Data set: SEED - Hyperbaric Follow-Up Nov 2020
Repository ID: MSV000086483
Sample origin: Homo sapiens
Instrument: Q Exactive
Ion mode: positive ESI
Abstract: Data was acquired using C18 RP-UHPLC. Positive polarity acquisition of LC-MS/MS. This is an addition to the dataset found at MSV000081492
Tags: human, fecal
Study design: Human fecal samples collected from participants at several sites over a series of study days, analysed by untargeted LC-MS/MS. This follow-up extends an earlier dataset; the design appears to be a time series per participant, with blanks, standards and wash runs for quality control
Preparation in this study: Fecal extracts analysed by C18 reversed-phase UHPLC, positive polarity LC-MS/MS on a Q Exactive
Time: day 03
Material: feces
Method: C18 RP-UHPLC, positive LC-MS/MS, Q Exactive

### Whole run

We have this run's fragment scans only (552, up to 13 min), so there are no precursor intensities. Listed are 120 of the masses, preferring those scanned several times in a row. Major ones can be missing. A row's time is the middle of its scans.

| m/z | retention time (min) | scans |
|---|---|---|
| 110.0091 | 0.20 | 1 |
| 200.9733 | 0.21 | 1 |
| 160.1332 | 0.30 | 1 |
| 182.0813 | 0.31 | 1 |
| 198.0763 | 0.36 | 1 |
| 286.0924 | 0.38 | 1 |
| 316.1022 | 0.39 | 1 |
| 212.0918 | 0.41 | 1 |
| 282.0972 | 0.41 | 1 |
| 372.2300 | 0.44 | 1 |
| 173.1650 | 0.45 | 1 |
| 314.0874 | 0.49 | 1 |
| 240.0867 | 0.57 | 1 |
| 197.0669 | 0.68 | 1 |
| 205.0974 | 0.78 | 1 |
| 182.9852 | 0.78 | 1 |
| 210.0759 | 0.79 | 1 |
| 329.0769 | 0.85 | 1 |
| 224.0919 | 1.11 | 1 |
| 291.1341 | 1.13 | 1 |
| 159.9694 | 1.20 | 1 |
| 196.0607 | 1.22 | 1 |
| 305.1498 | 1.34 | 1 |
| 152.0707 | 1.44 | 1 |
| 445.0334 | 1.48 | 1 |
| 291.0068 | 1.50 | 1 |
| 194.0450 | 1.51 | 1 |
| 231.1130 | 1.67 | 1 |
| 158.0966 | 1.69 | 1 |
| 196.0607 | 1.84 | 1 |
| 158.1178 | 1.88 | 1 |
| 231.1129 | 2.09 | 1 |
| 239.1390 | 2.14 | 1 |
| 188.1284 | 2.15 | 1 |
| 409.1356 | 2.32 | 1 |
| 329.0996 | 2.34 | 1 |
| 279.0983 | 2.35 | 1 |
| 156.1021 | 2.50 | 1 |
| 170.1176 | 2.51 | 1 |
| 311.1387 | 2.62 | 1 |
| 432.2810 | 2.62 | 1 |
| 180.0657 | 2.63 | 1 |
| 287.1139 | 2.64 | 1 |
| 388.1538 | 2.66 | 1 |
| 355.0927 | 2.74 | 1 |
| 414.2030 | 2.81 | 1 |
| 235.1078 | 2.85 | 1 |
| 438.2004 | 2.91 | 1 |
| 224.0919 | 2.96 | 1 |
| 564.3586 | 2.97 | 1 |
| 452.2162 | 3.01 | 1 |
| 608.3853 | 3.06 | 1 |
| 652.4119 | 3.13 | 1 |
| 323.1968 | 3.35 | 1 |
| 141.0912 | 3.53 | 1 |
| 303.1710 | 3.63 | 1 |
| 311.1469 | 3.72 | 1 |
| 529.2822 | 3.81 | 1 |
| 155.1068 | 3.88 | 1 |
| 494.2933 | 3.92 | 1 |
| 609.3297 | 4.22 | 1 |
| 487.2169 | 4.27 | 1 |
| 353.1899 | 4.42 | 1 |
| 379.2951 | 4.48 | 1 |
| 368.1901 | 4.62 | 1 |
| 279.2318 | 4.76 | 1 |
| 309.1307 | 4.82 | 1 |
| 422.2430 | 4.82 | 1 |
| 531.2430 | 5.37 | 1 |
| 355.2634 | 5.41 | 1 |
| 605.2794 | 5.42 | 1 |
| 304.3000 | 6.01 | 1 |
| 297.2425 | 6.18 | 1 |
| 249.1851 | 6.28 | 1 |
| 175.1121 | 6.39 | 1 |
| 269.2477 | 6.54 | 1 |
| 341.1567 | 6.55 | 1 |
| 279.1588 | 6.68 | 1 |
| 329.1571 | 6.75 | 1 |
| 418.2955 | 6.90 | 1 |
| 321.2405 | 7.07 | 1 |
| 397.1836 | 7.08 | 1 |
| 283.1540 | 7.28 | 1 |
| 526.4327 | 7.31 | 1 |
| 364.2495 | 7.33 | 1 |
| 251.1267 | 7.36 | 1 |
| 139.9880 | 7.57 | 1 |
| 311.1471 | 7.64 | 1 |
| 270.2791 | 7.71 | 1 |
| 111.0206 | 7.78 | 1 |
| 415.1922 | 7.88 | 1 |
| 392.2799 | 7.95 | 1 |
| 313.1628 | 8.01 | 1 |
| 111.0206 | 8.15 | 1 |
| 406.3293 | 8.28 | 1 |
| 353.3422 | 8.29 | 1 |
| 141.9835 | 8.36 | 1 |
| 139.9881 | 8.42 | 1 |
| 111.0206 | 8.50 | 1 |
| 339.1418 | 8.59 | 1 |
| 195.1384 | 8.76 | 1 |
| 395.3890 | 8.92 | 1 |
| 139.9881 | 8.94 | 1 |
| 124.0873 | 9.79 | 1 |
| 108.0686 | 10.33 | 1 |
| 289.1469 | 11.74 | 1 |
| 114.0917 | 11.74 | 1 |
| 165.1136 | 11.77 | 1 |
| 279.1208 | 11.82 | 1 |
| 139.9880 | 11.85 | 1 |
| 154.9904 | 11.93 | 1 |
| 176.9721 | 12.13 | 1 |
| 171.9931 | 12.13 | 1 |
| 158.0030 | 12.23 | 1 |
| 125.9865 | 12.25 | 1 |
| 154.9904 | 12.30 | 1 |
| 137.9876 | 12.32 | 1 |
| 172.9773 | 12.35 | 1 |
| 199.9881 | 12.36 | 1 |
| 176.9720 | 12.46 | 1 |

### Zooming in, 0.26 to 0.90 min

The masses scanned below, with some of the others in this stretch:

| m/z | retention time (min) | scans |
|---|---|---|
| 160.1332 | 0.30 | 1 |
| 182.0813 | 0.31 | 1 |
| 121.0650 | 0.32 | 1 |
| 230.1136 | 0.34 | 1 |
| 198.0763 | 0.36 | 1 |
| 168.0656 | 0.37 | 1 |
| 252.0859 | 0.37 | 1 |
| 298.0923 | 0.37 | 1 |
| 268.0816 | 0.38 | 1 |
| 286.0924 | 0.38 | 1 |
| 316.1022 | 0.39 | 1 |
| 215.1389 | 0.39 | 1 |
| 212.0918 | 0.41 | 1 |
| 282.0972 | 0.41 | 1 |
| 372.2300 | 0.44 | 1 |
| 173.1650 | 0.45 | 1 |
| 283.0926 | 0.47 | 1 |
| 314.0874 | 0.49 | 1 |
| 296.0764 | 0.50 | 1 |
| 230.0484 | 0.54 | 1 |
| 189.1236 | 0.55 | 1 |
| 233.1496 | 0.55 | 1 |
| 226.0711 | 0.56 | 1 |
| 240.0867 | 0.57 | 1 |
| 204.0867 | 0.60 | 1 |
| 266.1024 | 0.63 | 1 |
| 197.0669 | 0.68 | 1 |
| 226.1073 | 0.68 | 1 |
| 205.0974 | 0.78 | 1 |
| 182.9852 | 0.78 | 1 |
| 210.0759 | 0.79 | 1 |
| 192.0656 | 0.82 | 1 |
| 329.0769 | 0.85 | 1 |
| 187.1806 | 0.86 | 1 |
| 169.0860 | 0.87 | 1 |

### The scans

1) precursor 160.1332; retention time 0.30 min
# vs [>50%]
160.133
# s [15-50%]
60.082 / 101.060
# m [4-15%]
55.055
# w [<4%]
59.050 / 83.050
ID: The ion is C8H18NO2+. (p = 1.00).
Peak formulas, by exact mass: 55.055: C4H7+; 60.082: C3H10N+; 83.050: C5H7O+; 101.060: C5H9O2+ (loss of C3H9N); 160.133: precursor

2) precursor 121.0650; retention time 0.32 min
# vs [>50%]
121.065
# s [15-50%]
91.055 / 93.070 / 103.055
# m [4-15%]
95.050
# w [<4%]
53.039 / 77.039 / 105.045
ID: The ion is C8H9O+. (p = 1.00).
Peak formulas, by exact mass: 53.039: C4H5+ (loss of C4H4O); 77.039: C6H5+ (loss of C2H4O); 91.055: C7H7+ (loss of CH2O); 93.070: C7H9+ (loss of CO); 95.050: C6H7O+ (loss of C2H2); 103.055: C8H7+ (loss of H2O); 121.065: precursor

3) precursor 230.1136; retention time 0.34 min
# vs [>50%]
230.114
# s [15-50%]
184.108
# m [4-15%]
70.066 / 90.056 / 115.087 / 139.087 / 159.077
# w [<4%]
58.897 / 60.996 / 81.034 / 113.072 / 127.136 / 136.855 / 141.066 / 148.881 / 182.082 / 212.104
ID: The ion is C9H16N3O4+. (p = 0.99).
Peak formulas, by exact mass: 70.066: C4H8N+; 81.034: C5H5O+; 90.056: C3H8NO2+; 113.072: C5H9N2O+; 115.087: C5H11N2O+; 139.087: C7H11N2O+ (loss of C2H5NO3); 141.066: C6H9N2O2+ (loss of C3H7NO2); 159.077: C6H11N2O3+ (loss of C3H5NO); 184.108: C8H14N3O2+ (loss of CH2O2); 212.104: C9H14N3O3+ (loss of H2O); 230.114: precursor

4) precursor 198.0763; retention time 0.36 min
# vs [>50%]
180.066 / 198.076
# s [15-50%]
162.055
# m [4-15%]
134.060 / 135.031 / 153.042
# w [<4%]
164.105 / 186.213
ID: Likely formula C9H11NO4 ([M+H]+, ion C9H12NO4+). (p = 0.99). Likely class: Benzene and substituted derivatives.
Ranked candidates for C9H11NO4 [M+H]+: O=C(O)c1ccc(O)c(NCCO)c1 (in silico), p=0.20; 2-hydroxy-5-(2-hydroxyethylamino)benzoic acid, O=C(O)c1cc(NCCO)ccc1O, p=0.05; something else, p=0.75
Peak formulas, by exact mass: 134.060: C8H8NO+ (loss of CH2O2 + H2O); 153.042: C7H7NO3+•; 162.055: C9H8NO2+ (loss of 2 H2O); 180.066: C9H10NO3+ (loss of H2O); 198.076: precursor

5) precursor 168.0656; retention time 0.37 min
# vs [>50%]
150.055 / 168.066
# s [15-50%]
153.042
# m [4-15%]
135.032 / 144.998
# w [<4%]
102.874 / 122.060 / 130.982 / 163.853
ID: The ion is C8H10NO3+. May be an in-source fragment. (p = 1.00).
Peak formulas, by exact mass: 150.055: C8H8NO2+ (loss of H2O); 153.042: C7H7NO3+•; 168.066: precursor

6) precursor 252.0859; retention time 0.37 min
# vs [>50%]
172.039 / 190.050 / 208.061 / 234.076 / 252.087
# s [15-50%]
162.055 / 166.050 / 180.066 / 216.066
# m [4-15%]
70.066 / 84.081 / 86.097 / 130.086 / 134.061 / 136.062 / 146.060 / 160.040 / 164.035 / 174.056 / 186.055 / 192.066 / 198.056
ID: The ion is C12H14NO5+. (p = 0.98).
Peak formulas, by exact mass: 70.066: C4H8N+; 84.081: C5H10N+; 134.061: C8H8NO+; 136.062: C4H10NO4+; 146.060: C9H8NO+; 160.040: C9H6NO2+ (loss of C3H8O3); 162.055: C9H8NO2+ (loss of C3H6O3); 164.035: C8H6NO3+ (loss of C4H8O2); 166.050: C8H8NO3+ (loss of C4H6O2); 172.039: C10H6NO2+; 174.056: C10H8NO2+ (loss of C2H6O3); 180.066: C9H10NO3+ (loss of C3H4O2); 186.055: C11H8NO2+; 190.050: C10H8NO3+ (loss of C2H6O2); 192.066: C10H10NO3+ (loss of C2H4O2); 198.056: C12H8NO2+ (loss of 3 H2O); 208.061: C10H10NO4+ (loss of C2H4O); 216.066: C12H10NO3+ (loss of 2 H2O); 234.076: C12H12NO4+ (loss of H2O); 252.087: precursor

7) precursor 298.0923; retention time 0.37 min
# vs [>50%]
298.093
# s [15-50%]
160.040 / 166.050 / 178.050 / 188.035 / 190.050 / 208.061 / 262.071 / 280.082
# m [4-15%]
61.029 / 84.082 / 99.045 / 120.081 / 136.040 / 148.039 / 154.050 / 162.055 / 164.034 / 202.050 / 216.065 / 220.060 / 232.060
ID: The ion is C13H16NO7+. (p = 1.00).
Ranked candidates for C13H17NO8 [M+H-H2O]+: O=C(O)c1ccc(O)c(NCC(=O)C(O)C(O)C(O)CO)c1 (in silico), p=0.06; O=C(O)c1cc(NC2OC(CO)C(O)C(O)C2O)ccc1O, p=0.04; O=C(O)c1cccc(O)c1NCC(=O)C(O)C(O)C(O)CO (in silico), p=0.03; something else, p=0.87
Peak formulas, by exact mass: 61.029: C2H5O2+; 84.082: C5H10N+; 99.045: C5H7O2+; 120.081: C8H10N+; 136.040: C7H6NO2+; 148.039: C8H6NO2+; 154.050: C7H8NO3+; 160.040: C9H6NO2+; 162.055: C9H8NO2+; 164.034: C8H6NO3+; 166.050: C8H8NO3+; 178.050: C9H8NO3+; 188.035: C10H6NO3+; 190.050: C10H8NO3+; 202.050: C11H8NO3+; 208.061: C10H10NO4+ (loss of C3H6O3); 232.060: C12H10NO4+; 262.071: C13H12NO5+ (loss of 2 H2O); 280.082: C13H14NO6+ (loss of H2O); 298.093: precursor

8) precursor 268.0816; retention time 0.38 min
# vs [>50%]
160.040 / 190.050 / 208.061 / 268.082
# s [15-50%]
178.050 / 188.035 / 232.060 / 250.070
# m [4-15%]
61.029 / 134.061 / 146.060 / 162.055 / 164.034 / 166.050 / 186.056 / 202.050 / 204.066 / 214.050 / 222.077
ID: The ion is C12H14NO6+. (p = 1.00).
Peak formulas, by exact mass: 61.029: C2H5O2+; 134.061: C8H8NO+; 146.060: C9H8NO+; 160.040: C9H6NO2+; 162.055: C9H8NO2+; 164.034: C8H6NO3+; 166.050: C8H8NO3+; 178.050: C9H8NO3+ (loss of C3H6O3); 186.056: C11H8NO2+; 188.035: C10H6NO3+; 190.050: C10H8NO3+ (loss of C2H6O3); 202.050: C11H8NO3+; 204.066: C11H10NO3+ (loss of CH2O2 + H2O); 208.061: C10H10NO4+ (loss of C2H4O2); 214.050: C12H8NO3+ (loss of 3 H2O); 222.077: C11H12NO4+ (loss of CH2O2); 232.060: C12H10NO4+ (loss of 2 H2O); 268.082: precursor

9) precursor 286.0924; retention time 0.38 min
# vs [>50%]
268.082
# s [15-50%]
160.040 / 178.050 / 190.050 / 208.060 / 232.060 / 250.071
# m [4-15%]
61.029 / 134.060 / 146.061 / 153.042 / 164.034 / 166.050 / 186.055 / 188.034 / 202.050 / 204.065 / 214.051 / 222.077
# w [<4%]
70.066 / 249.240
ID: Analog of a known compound (O=C(O)c1ccc(O)c(NCC(O)C(O)CO)c1); mass difference +27.9949, +CO. (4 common, 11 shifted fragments) Ion C12H16NO7+, neutral C12H15NO7. Treat the relationship as a lead only.
Peak formulas, by exact mass: 61.029: C2H5O2+; 134.060: C8H8NO+; 160.040: C9H6NO2+; 166.050: C8H8NO3+; 178.050: C9H8NO3+; 186.055: C11H8NO2+; 188.034: C10H6NO3+; 190.050: C10H8NO3+; 202.050: C11H8NO3+; 204.065: C11H10NO3+; 208.060: C10H10NO4+ (loss of C2H6O3); 214.051: C12H8NO3+; 222.077: C11H12NO4+ (loss of CH2O2 + H2O); 232.060: C12H10NO4+ (loss of 3 H2O); 250.071: C12H12NO5+ (loss of 2 H2O); 268.082: C12H14NO6+ (loss of H2O)

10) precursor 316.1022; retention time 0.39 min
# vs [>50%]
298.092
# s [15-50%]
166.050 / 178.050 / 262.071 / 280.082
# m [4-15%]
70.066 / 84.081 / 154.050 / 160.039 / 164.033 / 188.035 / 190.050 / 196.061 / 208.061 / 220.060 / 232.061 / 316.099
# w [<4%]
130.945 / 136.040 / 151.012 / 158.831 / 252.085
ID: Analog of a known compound (O=C(O)c1ccc(O)c(NCC(O)C(O)C(O)CO)c1); mass difference +27.9949, +CO. 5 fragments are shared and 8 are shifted. Ion C13H18NO8+, neutral C13H17NO8. The scaffold is a hypothesis.
Peak formulas, by exact mass: 136.040: C7H6NO2+; 154.050: C7H8NO3+; 166.050: C8H8NO3+; 178.050: C9H8NO3+; 190.050: C10H8NO3+; 196.061: C9H10NO4+; 208.061: C10H10NO4+; 220.060: C11H10NO4+; 232.061: C12H10NO4+; 262.071: C13H12NO5+ (loss of 3 H2O); 280.082: C13H14NO6+ (loss of 2 H2O); 298.092: C13H16NO7+ (loss of H2O)

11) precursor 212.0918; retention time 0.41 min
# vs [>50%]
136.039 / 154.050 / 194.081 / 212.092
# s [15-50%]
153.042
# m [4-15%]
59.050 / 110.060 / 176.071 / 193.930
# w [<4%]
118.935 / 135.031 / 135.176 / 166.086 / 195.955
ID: Likely CC(CO)Nc1cc(C(=O)O)ccc1O (C10H13NO4, [M+H]+). (p = 0.80).
Ranked candidates for C10H13NO4 [M+H]+: CC(CO)Nc1cc(C(=O)O)ccc1O, p=0.80; something else, p=0.20
Peak formulas, by exact mass: 59.050: C3H7O+; 110.060: C6H8NO+; 136.039: C7H6NO2+ (loss of C3H8O2); 153.042: C7H7NO3+•; 154.050: C7H8NO3+ (loss of C3H6O); 166.086: C9H12NO2+ (loss of CH2O2); 176.071: C10H10NO2+ (loss of 2 H2O); 194.081: C10H12NO3+ (loss of H2O); 212.092: precursor

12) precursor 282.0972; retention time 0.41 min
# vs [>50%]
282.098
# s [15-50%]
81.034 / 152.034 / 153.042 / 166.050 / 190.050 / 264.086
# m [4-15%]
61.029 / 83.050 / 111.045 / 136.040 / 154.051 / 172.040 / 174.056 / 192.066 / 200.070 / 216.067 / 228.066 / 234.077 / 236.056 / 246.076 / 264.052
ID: The ion is C13H16NO6+. (p = 0.99).
Peak formulas, by exact mass: 61.029: C2H5O2+; 81.034: C5H5O+; 83.050: C5H7O+; 111.045: C6H7O2+; 136.040: C7H6NO2+; 152.034: C7H6NO3+; 153.042: C7H7NO3+•; 154.051: C7H8NO3+; 166.050: C8H8NO3+; 172.040: C10H6NO2+; 174.056: C10H8NO2+; 190.050: C10H8NO3+ (loss of C3H8O3); 192.066: C10H10NO3+ (loss of C3H6O3); 200.070: C12H10NO2+; 216.067: C12H10NO3+; 228.066: C13H10NO3+ (loss of 3 H2O); 234.077: C12H12NO4+ (loss of CH4O2); 236.056: C11H10NO5+ (loss of C2H6O); 246.076: C13H12NO4+ (loss of 2 H2O); 282.098: precursor

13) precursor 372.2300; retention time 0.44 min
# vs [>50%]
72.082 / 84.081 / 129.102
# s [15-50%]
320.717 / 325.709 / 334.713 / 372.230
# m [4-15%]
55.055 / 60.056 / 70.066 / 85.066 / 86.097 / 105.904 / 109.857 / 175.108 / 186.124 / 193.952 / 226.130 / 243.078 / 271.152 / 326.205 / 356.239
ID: Fragments with one fitting formula: 129.102 C6H13N2O+, 84.081 C5H10N+.

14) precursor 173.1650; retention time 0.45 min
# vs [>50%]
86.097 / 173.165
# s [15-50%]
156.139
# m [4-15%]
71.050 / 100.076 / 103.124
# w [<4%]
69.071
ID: Likely formula C9H20N2O ([M+H]+, ion C9H21N2O+). (p = 0.99). Likely class: Carboximidic acids and derivatives.
Ranked candidates for C9H20N2O [M+H]+: N-(5-aminopentyl)butanamide, CCCC(=O)NCCCCCN (in silico), p=0.11; N-(5-aminopentyl)-2-methylpropanamide, CC(C)C(=O)NCCCCCN, p=0.05; something else, p=0.84
Peak formulas, by exact mass: 71.050: C4H7O+; 86.097: C5H12N+ (loss of C4H9NO); 100.076: C5H10NO+ (loss of C4H11N); 103.124: C5H15N2+ (loss of C4H6O); 156.139: C9H18NO+ (loss of NH3); 173.165: precursor

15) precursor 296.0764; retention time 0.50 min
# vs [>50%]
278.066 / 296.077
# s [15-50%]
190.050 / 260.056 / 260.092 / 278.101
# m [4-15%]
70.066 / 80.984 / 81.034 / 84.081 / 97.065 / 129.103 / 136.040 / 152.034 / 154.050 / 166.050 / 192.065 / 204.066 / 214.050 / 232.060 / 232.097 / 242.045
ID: Tentative composition C13H14NO7+. (p = 0.74).
Peak formulas, by exact mass: 70.066: C4H8N+; 81.034: C5H5O+; 84.081: C5H10N+; 97.065: C6H9O+; 136.040: C7H6NO2+; 152.034: C7H6NO3+; 154.050: C7H8NO3+; 166.050: C8H8NO3+; 190.050: C10H8NO3+; 192.065: C10H10NO3+; 204.066: C11H10NO3+ (loss of C2H4O4); 214.050: C12H8NO3+; 232.060: C12H10NO4+ (loss of CH2O2 + H2O); 242.045: C13H8NO4+ (loss of 3 H2O); 260.056: C13H10NO5+ (loss of 2 H2O); 278.066: C13H12NO6+ (loss of H2O); 296.077: precursor

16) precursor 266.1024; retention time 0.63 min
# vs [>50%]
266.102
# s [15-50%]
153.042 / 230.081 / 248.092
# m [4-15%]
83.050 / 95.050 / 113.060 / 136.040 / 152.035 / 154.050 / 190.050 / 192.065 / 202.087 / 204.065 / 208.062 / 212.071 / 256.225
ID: The ion is C13H16NO5+. (p = 0.99).
Peak formulas, by exact mass: 83.050: C5H7O+; 95.050: C6H7O+; 113.060: C6H9O2+; 136.040: C7H6NO2+; 152.035: C7H6NO3+; 153.042: C7H7NO3+•; 154.050: C7H8NO3+; 190.050: C10H8NO3+ (loss of C3H8O2); 192.065: C10H10NO3+ (loss of C3H6O2); 202.087: C12H12NO2+ (loss of CH2O2 + H2O); 204.065: C11H10NO3+ (loss of C2H6O2); 212.071: C13H10NO2+ (loss of 3 H2O); 230.081: C13H12NO3+ (loss of 2 H2O); 248.092: C13H14NO4+ (loss of H2O); 266.102: precursor

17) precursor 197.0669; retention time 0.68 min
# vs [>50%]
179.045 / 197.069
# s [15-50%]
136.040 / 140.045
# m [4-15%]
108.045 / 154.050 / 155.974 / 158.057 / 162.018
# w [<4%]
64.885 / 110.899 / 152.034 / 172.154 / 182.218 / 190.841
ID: Fragments with one fitting formula: 154.050 C7H8NO3+, 140.045 C5H6N3O2+.

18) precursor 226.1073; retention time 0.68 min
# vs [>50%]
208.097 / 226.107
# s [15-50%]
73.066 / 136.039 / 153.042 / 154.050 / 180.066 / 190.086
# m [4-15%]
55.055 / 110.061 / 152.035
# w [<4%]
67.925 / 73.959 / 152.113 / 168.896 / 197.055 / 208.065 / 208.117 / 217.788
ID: Likely formula C11H15NO4 ([M+H]+, ion C11H16NO4+). (p = 0.98).
Ranked candidates for C11H15NO4 [M+H]+: CC(O)C(C)Nc1cc(C(=O)O)ccc1O (in silico), p=0.13; something else, p=0.87
Peak formulas, by exact mass: 55.055: C4H7+; 73.066: C4H9O+; 110.061: C6H8NO+; 136.039: C7H6NO2+ (loss of C4H10O2); 152.035: C7H6NO3+ (loss of C4H10O); 153.042: C7H7NO3+•; 154.050: C7H8NO3+ (loss of C4H8O); 180.066: C9H10NO3+ (loss of C2H6O); 190.086: C11H12NO2+ (loss of 2 H2O); 208.097: C11H14NO3+ (loss of H2O); 226.107: precursor

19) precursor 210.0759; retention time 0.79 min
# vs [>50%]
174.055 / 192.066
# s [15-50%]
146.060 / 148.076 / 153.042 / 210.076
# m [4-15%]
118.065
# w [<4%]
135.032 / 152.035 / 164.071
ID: Likely formula C10H11NO4 ([M+H]+, ion C10H12NO4+). (p = 0.94).
Ranked candidates for C10H11NO4 [M+H]+: CC(=O)CNc1cc(C(=O)O)ccc1O, p=0.24; something else, p=0.76
Peak formulas, by exact mass: 118.065: C8H8N+ (loss of C2H4O4); 146.060: C9H8NO+ (loss of CH2O2 + H2O); 148.076: C9H10NO+ (loss of CH2O3); 153.042: C7H7NO3+•; 174.055: C10H8NO2+ (loss of 2 H2O); 192.066: C10H10NO3+ (loss of H2O); 210.076: precursor

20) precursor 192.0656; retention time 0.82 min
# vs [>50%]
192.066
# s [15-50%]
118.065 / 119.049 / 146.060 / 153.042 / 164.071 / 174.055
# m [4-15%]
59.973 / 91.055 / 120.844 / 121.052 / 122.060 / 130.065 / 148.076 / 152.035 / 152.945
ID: Comes out with scan 19, and together they fit one molecule, C10H11NO4, as [M+H]+ there and [M+H-H2O]+ here. So this ion is probably C10H10NO3+.
Peak formulas, by exact mass: 91.055: C7H7+; 118.065: C8H8N+ (loss of C2H2O3); 119.049: C8H7O+ (loss of C2H3NO2); 121.052: C7H7NO+•; 122.060: C7H8NO+ (loss of C3H2O2); 130.065: C9H8N+ (loss of CH2O3); 146.060: C9H8NO+ (loss of CH2O2); 148.076: C9H10NO+ (loss of CO2); 152.035: C7H6NO3+ (loss of C3H4); 153.042: C7H7NO3+•; 164.071: C9H10NO2+ (loss of CO); 174.055: C10H8NO2+ (loss of H2O); 192.066: precursor

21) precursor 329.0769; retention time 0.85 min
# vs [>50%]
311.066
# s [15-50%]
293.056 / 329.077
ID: Likely formula C16H12N2O6 ([M+H]+, ion C16H13N2O6+). (p = 0.98).
Ranked candidates for C16H12N2O6 [M+H]+: Actinocin, Cc1c2oc3c(C)ccc(C(=O)O)c3nc-2c(C(=O)O)c(N)c1=O, p=0.25; O=C(O)c1cccc(N=CC=Nc2cccc(C(=O)O)c2O)c1O, p=0.08; O=C(O)c1cc(N=CC=Nc2ccc(O)c(C(=O)O)c2)ccc1O, p=0.06; O=C(O)c1ccc(N=CC=Nc2ccc(C(=O)O)c(O)c2)cc1O, p=0.04; something else, p=0.57
Peak formulas, by exact mass: 293.056: C16H9N2O4+ (loss of 2 H2O); 311.066: C16H11N2O5+ (loss of H2O); 329.077: precursor

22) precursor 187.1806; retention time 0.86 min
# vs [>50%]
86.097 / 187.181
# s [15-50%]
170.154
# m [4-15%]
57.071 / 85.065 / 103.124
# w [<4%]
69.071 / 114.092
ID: Likely formula C10H22N2O ([M+H]+, ion C10H23N2O+). (p = 0.99).
Ranked candidates for C10H22N2O [M+H]+: C5:0 Cadaverine, CCCCC(=O)NCCCCCN (in silico), p=0.06; N-(5-aminopentyl)-3-methylbutanamide, CC(C)CC(=O)NCCCCCN (in silico), p=0.05; something else, p=0.89
Peak formulas, by exact mass: 57.071: C4H9+; 85.065: C5H9O+; 86.097: C5H12N+; 103.124: C5H15N2+ (loss of C5H8O); 170.154: C10H20NO+ (loss of NH3); 187.181: precursor

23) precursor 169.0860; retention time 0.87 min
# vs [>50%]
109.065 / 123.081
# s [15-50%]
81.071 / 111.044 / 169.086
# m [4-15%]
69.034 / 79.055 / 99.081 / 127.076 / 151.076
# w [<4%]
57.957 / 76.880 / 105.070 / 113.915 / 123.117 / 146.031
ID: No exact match. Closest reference: 3-hydroxy-4,6-nonadienoic acid, CCC=CC=CC(O)CC(=O)O ([M+H-H2O]+ 153.0910), shifted by +15.9949 (+O). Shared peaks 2, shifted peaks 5. Ion formula C9H13O3+. The link is tentative.
Peak formulas, by exact mass: 69.034: C4H5O+; 79.055: C6H7+ (loss of C3H6O3); 81.071: C6H9+ (loss of C3H4O3); 105.070: C8H9+ (loss of CH2O2 + H2O); 109.065: C7H9O+ (loss of C2H4O2); 111.044: C6H7O2+ (loss of C3H6O); 127.076: C7H11O2+ (loss of C2H2O); 151.076: C9H11O2+ (loss of H2O); 169.086: precursor

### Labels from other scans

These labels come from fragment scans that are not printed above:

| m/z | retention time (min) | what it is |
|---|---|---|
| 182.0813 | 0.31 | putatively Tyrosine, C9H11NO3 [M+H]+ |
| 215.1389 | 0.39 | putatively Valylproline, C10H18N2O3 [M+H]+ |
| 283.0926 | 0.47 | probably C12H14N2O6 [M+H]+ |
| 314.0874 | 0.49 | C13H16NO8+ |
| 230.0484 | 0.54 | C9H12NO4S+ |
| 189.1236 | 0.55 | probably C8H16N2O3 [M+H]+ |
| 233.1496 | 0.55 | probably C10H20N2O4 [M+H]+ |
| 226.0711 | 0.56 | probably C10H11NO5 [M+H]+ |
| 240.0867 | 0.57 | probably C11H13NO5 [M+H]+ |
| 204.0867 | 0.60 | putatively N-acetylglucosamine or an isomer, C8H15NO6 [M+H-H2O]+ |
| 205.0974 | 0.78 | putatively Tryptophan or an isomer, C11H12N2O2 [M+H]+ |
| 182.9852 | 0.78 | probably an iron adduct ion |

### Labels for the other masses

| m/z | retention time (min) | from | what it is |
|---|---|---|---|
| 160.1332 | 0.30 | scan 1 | C8H18NO2+ |
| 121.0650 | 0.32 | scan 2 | C8H9O+ |
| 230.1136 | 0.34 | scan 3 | C9H16N3O4+ |
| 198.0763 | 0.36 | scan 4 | probably C9H11NO4 [M+H]+ |
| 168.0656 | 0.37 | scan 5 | C8H10NO3+ |
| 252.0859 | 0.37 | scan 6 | C12H14NO5+ |
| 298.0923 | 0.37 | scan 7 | C13H16NO7+ |
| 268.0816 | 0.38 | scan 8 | C12H14NO6+ |
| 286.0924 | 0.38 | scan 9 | C12H16NO7+ |
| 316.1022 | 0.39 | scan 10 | C13H18NO8+ |
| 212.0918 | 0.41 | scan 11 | likely CC(CO)Nc1cc(C(=O)O)ccc1O, C10H13NO4 [M+H]+ |
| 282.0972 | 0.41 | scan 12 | C13H16NO6+ |
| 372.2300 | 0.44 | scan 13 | unlabelled |
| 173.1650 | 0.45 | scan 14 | probably C9H20N2O [M+H]+ |
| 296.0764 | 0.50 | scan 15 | tentatively C13H14NO7+ |
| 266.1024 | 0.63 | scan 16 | C13H16NO5+ |
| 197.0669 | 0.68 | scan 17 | unlabelled |
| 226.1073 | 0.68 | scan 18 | probably C11H15NO4 [M+H]+ |
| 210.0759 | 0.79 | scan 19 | probably C10H11NO4 [M+H]+ |
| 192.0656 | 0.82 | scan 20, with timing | probably [M+H-H2O]+ of the molecule that gives 210.0759 (C10H11NO4) |
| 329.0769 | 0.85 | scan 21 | probably C16H12N2O6 [M+H]+ |
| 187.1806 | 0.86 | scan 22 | probably C10H22N2O [M+H]+ |
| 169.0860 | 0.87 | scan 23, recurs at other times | C9H13O3+ (perhaps background, or a peak's tail) |

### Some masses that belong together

- At 0.79 min, 2 masses probably come from one molecule, C10H11NO4: 210.0759 [M+H]+ and 192.0656 [M+H-H2O]+.